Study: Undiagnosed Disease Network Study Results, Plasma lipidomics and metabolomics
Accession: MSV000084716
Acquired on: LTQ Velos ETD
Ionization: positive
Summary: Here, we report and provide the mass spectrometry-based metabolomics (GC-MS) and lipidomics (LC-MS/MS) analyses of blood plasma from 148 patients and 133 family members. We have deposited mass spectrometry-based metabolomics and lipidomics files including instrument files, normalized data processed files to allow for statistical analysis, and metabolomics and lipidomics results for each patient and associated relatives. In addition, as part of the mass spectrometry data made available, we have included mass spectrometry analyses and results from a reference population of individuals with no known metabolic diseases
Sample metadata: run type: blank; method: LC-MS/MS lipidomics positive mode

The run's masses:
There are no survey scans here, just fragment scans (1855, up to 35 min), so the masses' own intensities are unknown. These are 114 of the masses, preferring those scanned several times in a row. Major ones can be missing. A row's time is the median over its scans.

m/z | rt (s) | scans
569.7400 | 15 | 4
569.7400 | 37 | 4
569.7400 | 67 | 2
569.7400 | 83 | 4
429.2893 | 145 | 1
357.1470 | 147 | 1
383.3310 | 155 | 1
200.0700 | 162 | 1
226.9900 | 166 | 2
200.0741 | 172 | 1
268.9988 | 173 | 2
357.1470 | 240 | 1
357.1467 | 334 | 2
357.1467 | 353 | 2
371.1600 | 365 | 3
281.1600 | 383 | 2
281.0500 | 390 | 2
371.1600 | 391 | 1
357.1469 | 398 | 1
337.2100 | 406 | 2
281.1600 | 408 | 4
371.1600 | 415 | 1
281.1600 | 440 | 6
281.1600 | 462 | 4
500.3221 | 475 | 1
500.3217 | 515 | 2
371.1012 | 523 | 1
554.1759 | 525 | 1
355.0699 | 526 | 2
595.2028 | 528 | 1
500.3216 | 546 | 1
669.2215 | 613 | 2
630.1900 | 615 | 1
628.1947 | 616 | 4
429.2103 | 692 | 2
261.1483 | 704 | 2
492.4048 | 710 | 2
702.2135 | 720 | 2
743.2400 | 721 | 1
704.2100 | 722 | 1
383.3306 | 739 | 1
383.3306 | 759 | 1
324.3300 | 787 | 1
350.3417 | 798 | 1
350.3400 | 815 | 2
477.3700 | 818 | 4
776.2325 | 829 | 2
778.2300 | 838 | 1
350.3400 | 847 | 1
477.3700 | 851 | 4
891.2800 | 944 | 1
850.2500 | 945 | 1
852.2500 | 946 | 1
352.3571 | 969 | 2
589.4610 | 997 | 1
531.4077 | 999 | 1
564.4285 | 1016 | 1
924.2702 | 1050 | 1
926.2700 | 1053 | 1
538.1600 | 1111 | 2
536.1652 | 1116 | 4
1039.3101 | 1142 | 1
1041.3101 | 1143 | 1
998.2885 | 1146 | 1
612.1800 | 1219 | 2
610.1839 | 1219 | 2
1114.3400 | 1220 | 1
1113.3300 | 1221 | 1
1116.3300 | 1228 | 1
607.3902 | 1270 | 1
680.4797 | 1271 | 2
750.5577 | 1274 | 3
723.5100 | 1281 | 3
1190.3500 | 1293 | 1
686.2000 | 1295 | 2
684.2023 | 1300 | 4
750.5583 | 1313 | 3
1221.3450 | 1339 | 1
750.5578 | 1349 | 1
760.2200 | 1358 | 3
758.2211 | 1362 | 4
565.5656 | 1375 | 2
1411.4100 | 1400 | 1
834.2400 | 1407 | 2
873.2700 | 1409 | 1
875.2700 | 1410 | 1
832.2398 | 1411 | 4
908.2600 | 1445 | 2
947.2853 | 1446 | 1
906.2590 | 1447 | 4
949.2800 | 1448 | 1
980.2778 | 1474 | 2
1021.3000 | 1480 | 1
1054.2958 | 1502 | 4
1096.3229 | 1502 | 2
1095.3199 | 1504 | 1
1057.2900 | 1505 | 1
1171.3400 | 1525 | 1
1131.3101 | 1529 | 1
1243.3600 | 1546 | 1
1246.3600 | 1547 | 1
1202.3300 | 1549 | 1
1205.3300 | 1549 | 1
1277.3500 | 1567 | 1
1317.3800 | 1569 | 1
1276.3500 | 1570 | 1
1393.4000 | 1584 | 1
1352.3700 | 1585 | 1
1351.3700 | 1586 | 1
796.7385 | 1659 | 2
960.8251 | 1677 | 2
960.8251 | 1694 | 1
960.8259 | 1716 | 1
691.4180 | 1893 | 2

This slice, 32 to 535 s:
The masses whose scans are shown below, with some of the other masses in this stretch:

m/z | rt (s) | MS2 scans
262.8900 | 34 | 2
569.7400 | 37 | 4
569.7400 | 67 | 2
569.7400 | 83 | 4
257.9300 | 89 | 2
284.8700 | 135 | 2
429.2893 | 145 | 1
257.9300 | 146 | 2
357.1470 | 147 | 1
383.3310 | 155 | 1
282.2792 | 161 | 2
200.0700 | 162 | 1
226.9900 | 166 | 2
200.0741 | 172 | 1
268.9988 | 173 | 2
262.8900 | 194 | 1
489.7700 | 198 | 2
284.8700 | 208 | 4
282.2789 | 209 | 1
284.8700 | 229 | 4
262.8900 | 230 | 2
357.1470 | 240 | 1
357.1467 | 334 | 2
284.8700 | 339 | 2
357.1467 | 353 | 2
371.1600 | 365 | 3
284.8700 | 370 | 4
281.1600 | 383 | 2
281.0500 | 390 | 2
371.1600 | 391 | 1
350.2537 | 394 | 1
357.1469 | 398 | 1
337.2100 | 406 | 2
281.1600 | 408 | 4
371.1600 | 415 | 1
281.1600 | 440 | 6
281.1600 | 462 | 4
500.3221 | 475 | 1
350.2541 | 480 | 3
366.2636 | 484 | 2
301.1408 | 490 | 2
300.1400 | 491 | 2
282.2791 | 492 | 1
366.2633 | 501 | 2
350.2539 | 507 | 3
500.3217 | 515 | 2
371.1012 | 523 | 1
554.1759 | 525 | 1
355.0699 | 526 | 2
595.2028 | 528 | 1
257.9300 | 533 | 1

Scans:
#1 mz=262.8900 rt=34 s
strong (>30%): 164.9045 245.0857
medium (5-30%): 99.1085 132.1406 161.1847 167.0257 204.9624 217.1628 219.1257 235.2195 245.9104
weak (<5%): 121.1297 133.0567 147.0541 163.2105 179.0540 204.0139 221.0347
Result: Reads as inorganic or metal-containing ion. A better scan would help confirm this. (p = 0.78)

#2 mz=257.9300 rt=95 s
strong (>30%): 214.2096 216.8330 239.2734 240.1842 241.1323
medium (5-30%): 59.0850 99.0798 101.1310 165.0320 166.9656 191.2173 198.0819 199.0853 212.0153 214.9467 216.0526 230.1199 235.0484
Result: Not annotated.

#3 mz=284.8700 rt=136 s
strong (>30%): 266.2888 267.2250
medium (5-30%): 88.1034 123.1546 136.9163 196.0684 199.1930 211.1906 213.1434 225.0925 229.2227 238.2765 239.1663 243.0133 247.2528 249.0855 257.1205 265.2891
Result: Reads as inorganic or metal-containing ion. A better scan would help confirm this. (p = 0.78)

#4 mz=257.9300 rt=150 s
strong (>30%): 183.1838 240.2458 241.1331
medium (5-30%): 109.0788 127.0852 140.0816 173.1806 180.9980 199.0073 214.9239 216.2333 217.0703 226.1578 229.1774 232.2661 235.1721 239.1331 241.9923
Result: Losses from the precursor: HNCO to 214.9239.

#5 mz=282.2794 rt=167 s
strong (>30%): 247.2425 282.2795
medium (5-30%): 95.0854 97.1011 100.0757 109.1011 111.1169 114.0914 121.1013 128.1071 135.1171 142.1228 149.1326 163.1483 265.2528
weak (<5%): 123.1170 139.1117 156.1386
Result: A weak lead: FA 18:1 amide, C18H35NO, [M+H]+. (p = 0.53).
Peak formulas, by exact mass: 95.0854 = C7H11+ (C11H25NO lost); 97.1011 = C7H13+ (C11H23NO lost); 100.0757 = C5H10NO+ (C13H26 lost); 109.1011 = C8H13+ (C10H23NO lost); 111.1169 = C8H15+ (C10H21NO lost); 114.0914 = C6H12NO+ (C12H24 lost); 121.1013 = C9H13+; 123.1170 = C9H15+ (C9H21NO lost); 128.1071 = C7H14NO+ (C11H22 lost); 135.1171 = C10H15+; 139.1117 = C9H15O+ (C9H21N lost); 142.1228 = C8H16NO+ (C10H20 lost); 149.1326 = C11H17+; 156.1386 = C9H18NO+ (C9H18 lost); 247.2425 = C18H31+ (H2O + NH3 lost); 265.2528 = C18H33O+ (NH3 lost); 282.2795 = C18H36NO+ precursor

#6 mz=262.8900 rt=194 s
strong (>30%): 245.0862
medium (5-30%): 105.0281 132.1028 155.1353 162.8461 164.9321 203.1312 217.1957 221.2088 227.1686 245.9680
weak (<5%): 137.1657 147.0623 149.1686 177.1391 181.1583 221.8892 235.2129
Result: Reads as inorganic or metal-containing ion. A better scan would help confirm this. (p = 0.66)

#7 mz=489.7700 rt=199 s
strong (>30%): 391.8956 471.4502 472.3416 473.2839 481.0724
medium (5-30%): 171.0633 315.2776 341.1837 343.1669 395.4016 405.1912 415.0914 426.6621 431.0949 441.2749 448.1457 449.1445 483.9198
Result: Reads as inorganic or metal-containing ion. A better scan would help confirm this. (p = 0.78)

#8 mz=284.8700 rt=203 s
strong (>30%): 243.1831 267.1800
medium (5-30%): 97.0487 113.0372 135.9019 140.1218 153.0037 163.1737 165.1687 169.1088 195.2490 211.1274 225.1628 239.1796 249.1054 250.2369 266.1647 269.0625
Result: Reads as inorganic or metal-containing ion. A better scan would help confirm this. (p = 0.78)

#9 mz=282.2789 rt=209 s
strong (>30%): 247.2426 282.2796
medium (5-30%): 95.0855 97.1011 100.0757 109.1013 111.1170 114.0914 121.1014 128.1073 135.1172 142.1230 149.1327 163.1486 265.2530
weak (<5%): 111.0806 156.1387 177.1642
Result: A weak lead: FA 18:1 amide, C18H35NO, [M+H]+. (p = 0.53).
Peak formulas, by exact mass: 95.0855 = C7H11+ (C11H25NO lost); 97.1011 = C7H13+ (C11H23NO lost); 100.0757 = C5H10NO+ (C13H26 lost); 109.1013 = C8H13+ (C10H23NO lost); 111.0806 = C7H11O+ (C11H25N lost); 111.1170 = C8H15+ (C10H21NO lost); 114.0914 = C6H12NO+ (C12H24 lost); 121.1014 = C9H13+; 128.1073 = C7H14NO+ (C11H22 lost); 135.1172 = C10H15+; 142.1230 = C8H16NO+ (C10H20 lost); 149.1327 = C11H17+; 156.1387 = C9H18NO+ (C9H18 lost); 247.2426 = C18H31+ (H2O + NH3 lost); 265.2530 = C18H33O+ (NH3 lost); 282.2796 = C18H36NO+ precursor

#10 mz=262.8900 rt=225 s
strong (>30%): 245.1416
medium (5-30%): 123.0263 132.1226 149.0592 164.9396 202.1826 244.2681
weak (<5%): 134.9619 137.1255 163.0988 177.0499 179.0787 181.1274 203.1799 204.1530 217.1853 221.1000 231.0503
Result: Reads as inorganic or metal-containing ion. A better scan would help confirm this. (p = 0.77)

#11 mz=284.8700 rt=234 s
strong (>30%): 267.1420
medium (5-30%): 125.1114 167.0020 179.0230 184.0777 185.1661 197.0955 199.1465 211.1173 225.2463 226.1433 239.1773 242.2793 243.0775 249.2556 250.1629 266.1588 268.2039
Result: Reads as inorganic or metal-containing ion. A better scan would help confirm this. (p = 0.78)

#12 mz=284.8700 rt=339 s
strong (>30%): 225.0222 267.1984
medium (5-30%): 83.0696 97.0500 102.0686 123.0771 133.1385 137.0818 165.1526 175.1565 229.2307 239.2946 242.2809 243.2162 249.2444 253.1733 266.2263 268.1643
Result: Reads as inorganic or metal-containing ion. A better scan would help confirm this. (p = 0.77)

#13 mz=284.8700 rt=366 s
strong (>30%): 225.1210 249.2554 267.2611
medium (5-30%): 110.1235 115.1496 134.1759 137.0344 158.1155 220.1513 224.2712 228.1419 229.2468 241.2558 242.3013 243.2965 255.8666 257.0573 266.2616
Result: Reads as inorganic or metal-containing ion. A better scan would help confirm this. (p = 0.74)

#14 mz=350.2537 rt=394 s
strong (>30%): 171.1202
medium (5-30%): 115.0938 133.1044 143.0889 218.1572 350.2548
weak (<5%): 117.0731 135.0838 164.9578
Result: Candidate ion formulas, none certain: C18H40NOS2+ 0.11.

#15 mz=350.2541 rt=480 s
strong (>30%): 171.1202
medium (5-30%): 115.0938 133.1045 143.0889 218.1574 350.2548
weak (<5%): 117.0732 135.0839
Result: Candidate ion formulas, none certain: C18H40NOS2+ 0.11.

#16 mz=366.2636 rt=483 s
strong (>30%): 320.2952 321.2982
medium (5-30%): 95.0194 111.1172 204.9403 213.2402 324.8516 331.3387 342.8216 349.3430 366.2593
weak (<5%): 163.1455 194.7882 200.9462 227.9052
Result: Tentative composition C21H36NO4+. A better scan would help confirm this.

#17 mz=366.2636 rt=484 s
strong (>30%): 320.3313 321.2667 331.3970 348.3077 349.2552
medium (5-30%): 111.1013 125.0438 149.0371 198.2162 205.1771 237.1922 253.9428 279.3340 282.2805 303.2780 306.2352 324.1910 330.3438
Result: Tentative composition C21H36NO4+. A better scan would help confirm this. Some main peaks are unassigned, so the spectrum may be mixed.

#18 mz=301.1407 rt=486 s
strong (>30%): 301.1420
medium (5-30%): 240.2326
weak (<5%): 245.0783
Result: The ion is C16H22NaO4+. Another ion of the same compound would help confirm this.

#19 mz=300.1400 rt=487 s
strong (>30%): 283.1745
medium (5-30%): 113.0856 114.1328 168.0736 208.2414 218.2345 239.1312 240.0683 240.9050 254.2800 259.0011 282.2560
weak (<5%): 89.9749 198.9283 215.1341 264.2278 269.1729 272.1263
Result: Tentative composition C10H18N7O4+. Some main peaks are unassigned, so the spectrum may be mixed.

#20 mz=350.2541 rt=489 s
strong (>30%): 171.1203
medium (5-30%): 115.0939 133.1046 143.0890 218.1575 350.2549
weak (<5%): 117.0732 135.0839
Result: Candidate ion formulas, none certain: C18H40NOS2+ 0.11.

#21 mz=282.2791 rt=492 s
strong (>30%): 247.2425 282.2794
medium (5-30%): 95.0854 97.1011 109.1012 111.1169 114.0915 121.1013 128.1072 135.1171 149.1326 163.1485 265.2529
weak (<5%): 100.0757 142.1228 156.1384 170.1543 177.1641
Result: A weak lead: FA 18:1 amide, C18H35NO, [M+H]+. (p = 0.53).
Peak formulas, by exact mass: 95.0854 = C7H11+ (C11H25NO lost); 97.1011 = C7H13+ (C11H23NO lost); 100.0757 = C5H10NO+ (C13H26 lost); 109.1012 = C8H13+ (C10H23NO lost); 111.1169 = C8H15+ (C10H21NO lost); 114.0915 = C6H12NO+ (C12H24 lost); 121.1013 = C9H13+; 128.1072 = C7H14NO+ (C11H22 lost); 135.1171 = C10H15+; 142.1228 = C8H16NO+ (C10H20 lost); 149.1326 = C11H17+; 156.1384 = C9H18NO+ (C9H18 lost); 170.1543 = C10H20NO+ (C8H16 lost); 247.2425 = C18H31+ (H2O + NH3 lost); 265.2529 = C18H33O+ (NH3 lost); 282.2794 = C18H36NO+ precursor

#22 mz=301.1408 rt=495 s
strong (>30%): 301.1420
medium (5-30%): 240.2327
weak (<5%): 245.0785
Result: The ion is C16H22NaO4+. Another ion of the same compound would help confirm this.

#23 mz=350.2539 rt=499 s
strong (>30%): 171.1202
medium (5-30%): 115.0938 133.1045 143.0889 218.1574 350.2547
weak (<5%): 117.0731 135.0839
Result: Candidate ion formulas, none certain: C18H40NOS2+ 0.11.

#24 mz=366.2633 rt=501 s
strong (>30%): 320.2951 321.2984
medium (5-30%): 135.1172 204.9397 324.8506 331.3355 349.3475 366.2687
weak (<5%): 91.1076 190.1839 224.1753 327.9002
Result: Tentative composition C21H36NO4+. A better scan would help confirm this.

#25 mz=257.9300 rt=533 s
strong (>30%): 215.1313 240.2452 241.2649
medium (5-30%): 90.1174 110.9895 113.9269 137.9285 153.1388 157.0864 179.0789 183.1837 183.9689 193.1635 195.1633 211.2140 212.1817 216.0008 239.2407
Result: No annotation.

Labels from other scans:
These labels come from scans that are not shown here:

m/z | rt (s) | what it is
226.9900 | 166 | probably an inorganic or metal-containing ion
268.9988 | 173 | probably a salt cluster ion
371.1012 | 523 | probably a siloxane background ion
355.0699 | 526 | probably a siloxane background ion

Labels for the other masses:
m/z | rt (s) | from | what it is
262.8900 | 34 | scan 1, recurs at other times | probably an inorganic or metal-containing ion (perhaps background, or a peak's tail)
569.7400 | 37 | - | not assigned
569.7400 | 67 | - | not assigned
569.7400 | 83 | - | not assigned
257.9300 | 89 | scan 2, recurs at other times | not assigned (perhaps background, or a peak's tail)
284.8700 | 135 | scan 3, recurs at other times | probably an inorganic or metal-containing ion (perhaps background, or a peak's tail)
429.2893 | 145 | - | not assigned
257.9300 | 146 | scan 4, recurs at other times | not assigned (perhaps background, or a peak's tail)
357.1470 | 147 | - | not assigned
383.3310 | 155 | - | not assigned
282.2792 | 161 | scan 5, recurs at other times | tentatively FA 18:1 amide, C18H35NO [M+H]+, usually a lab contaminant (perhaps background, or a peak's tail)
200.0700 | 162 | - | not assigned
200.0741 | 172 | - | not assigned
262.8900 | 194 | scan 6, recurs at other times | probably an inorganic or metal-containing ion (perhaps background, or a peak's tail)
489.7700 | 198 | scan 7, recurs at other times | probably an inorganic or metal-containing ion (perhaps background, or a peak's tail)
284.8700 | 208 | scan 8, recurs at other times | probably an inorganic or metal-containing ion (perhaps background, or a peak's tail)
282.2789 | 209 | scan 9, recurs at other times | tentatively FA 18:1 amide, C18H35NO [M+H]+, usually a lab contaminant (perhaps background, or a peak's tail)
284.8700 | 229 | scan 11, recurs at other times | probably an inorganic or metal-containing ion (perhaps background, or a peak's tail)
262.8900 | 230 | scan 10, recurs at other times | probably an inorganic or metal-containing ion (perhaps background, or a peak's tail)
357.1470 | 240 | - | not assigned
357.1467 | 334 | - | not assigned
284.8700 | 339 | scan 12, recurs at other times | probably an inorganic or metal-containing ion (perhaps background, or a peak's tail)
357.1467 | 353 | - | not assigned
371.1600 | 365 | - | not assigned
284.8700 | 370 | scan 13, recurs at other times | probably an inorganic or metal-containing ion (perhaps background, or a peak's tail)
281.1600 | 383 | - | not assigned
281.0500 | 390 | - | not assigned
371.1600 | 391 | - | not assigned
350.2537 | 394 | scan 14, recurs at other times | not assigned (perhaps background, or a peak's tail)
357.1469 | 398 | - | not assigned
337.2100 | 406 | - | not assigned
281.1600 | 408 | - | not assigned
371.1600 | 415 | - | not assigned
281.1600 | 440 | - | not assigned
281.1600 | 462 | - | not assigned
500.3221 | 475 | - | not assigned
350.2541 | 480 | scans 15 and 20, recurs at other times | not assigned (perhaps background, or a peak's tail)
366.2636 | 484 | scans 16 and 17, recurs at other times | tentatively C21H36NO4+ (perhaps background, or a peak's tail)
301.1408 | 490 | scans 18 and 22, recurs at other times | probably C16H22NaO4+ (perhaps background, or a peak's tail)
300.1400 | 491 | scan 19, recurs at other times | tentatively C10H18N7O4+ (the spectrum may be mixed) (perhaps background, or a peak's tail)
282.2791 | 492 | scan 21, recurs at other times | tentatively FA 18:1 amide, C18H35NO [M+H]+, usually a lab contaminant (perhaps background, or a peak's tail)
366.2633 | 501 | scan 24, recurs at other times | tentatively C21H36NO4+ (perhaps background, or a peak's tail)
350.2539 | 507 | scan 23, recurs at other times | not assigned (perhaps background, or a peak's tail)
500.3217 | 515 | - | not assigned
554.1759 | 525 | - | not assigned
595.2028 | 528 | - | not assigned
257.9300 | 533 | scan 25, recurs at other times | not assigned (perhaps background, or a peak's tail)